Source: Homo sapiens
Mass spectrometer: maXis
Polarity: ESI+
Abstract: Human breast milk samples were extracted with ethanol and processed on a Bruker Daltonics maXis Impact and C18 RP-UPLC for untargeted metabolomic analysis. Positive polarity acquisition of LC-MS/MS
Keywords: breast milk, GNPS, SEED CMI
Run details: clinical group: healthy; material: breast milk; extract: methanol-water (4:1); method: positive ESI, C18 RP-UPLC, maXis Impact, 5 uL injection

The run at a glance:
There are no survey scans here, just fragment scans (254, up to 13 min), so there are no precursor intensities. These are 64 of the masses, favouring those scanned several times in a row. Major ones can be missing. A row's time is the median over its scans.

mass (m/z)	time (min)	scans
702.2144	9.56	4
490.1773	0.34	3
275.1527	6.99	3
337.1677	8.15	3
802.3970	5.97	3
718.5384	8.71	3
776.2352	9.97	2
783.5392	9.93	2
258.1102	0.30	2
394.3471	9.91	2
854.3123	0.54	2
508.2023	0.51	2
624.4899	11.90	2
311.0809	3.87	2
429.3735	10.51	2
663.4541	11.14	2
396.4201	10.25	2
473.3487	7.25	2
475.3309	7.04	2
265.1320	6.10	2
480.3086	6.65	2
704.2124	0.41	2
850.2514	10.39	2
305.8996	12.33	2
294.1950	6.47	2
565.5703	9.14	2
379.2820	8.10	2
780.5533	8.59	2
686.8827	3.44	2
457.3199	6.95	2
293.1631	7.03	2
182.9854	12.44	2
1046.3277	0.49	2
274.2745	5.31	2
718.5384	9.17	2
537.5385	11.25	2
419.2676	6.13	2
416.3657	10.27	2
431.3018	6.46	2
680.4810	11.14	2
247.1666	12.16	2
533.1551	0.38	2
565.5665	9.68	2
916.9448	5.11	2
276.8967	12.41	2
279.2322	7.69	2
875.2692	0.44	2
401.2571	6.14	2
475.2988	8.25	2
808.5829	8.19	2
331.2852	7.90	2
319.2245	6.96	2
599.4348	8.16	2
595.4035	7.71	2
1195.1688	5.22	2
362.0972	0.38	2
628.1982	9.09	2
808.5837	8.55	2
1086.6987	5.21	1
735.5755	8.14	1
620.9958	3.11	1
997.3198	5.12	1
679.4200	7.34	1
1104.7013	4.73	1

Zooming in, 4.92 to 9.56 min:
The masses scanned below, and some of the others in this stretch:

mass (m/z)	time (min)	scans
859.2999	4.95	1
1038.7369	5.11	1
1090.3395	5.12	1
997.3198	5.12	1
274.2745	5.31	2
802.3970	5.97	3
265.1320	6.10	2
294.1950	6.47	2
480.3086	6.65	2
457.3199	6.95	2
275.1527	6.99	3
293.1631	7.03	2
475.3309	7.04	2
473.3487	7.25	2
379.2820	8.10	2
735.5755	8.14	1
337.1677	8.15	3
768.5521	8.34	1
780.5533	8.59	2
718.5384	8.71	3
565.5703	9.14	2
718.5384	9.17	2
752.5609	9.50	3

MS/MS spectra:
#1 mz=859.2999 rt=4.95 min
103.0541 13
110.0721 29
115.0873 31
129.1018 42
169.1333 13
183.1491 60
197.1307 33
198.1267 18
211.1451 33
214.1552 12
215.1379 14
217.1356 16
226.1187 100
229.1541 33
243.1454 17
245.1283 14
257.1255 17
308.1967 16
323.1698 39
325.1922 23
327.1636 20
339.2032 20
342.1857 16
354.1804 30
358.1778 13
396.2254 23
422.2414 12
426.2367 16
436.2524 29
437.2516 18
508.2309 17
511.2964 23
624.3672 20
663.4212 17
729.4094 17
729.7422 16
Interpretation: Small ions: 115.0873 C5H11N2O+, 103.0541 C8H7+.

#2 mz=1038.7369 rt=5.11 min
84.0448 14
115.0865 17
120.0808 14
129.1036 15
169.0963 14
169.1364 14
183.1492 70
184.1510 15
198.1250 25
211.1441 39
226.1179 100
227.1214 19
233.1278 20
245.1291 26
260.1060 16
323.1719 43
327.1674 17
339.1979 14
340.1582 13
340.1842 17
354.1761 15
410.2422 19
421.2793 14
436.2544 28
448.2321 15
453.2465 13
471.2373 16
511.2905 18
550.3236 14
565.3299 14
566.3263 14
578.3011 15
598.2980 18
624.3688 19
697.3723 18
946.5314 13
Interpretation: Small ions: 120.0808 C8H10N+, 115.0865 C5H11N2O+, 84.0448 C4H6NO+.

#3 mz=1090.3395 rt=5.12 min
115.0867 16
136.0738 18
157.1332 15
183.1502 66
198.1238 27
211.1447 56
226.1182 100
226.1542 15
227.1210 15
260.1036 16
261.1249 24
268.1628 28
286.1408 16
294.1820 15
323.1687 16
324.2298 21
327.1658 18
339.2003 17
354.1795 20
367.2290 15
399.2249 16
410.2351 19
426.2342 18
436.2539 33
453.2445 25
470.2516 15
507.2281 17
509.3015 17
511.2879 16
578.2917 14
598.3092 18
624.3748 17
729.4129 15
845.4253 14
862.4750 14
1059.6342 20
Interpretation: Small ions: 115.0867 C5H11N2O+.

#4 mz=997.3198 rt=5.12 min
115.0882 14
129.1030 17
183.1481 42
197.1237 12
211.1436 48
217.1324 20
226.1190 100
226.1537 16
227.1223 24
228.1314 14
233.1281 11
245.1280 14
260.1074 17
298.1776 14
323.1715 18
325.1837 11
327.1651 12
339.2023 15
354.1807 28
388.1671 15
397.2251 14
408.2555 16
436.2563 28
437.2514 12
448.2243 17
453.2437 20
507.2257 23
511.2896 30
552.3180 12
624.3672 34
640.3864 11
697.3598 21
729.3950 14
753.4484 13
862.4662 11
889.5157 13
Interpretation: Small ions: 129.1030 C6H13N2O+.

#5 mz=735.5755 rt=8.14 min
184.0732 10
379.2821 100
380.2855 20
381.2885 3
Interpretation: The ion is C42H80NaO8+. Estimated probability 0.95. Likely class: Glycerolipids.
Peak formulas, by exact mass:
379.2821 = C21H40NaO4+

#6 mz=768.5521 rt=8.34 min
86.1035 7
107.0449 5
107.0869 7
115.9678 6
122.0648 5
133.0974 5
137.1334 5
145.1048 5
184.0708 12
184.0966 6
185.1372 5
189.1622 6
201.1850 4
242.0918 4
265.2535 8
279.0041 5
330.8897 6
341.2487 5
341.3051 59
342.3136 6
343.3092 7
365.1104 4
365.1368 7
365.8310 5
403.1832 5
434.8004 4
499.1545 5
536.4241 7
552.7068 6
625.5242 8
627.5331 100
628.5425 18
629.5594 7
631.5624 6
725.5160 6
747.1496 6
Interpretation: The ion is C43H79NO8P+. Estimated probability 1.00. Likely class: Glycerophospholipids.
Peak formulas, by exact mass:
137.1334 = C10H17+
184.0966 = C9H14NO3+
201.1850 = C12H25O2+
265.2535 = C18H33O+
279.0041 = C12H8O6P+
341.2487 = C23H33O2+
341.3051 = C21H41O3+
536.4241 = C32H59NO3P+
627.5331 = C41H71O4+
628.5425 = C37H75NO4P+
725.5160 = C41H74O8P+ (C2H5N lost)

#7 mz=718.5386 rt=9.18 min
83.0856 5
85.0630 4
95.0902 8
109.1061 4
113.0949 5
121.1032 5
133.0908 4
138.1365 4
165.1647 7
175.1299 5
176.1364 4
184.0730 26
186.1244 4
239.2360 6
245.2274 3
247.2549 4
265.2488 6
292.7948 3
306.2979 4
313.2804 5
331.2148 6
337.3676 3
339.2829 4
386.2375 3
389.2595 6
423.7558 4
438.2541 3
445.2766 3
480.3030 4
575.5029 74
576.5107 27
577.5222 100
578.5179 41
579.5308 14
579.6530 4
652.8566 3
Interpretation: The ion is C39H77NO8P+. Estimated probability 0.99. Likely class: Glycerophospholipids.
Peak formulas, by exact mass:
83.0856 = C6H11+
165.1647 = C12H21+
184.0730 = C5H15NO4P+
239.2360 = C16H31O+
575.5029 = C37H67O4+
576.5107 = C33H71NO4P+
577.5222 = C37H69O4+

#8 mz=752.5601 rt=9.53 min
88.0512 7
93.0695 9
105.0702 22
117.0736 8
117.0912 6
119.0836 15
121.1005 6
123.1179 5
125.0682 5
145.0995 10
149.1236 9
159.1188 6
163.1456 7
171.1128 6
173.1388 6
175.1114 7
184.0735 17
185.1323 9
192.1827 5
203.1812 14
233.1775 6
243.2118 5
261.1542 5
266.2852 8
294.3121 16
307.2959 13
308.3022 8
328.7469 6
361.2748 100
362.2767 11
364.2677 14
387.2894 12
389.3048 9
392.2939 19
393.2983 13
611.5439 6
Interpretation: The ion is C43H79NO7P+. Estimated probability 1.00. Likely class: Glycerophospholipids.
Peak formulas, by exact mass:
93.0695 = C7H9+
105.0702 = C8H9+
117.0912 = C6H13O2+
121.1005 = C9H13+
123.1179 = C9H15+
175.1114 = C12H15O+
184.0735 = C5H15NO4P+
185.1323 = C14H17+
243.2118 = C18H27+
266.2852 = C18H36N+
361.2748 = C23H37O3+
387.2894 = C25H39O3+
389.3048 = C25H41O3+
393.2983 = C24H41O4+

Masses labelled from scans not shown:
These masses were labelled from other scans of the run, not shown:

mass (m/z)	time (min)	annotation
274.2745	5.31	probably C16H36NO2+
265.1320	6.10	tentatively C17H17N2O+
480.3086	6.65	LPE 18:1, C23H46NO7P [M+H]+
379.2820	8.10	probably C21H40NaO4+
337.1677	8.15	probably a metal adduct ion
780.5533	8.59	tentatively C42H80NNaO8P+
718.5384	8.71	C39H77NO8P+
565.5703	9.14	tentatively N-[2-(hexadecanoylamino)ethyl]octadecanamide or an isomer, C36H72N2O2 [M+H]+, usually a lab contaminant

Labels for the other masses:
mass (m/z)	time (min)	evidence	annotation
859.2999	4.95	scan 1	not assigned
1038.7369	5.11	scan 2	not assigned
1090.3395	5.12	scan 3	not assigned
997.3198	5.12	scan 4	not assigned
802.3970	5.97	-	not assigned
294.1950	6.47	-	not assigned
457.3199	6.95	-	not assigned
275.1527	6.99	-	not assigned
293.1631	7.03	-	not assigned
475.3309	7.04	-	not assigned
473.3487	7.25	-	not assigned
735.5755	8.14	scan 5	C42H80NaO8+
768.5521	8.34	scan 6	C43H79NO8P+
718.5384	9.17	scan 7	C39H77NO8P+
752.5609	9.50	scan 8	C43H79NO7P+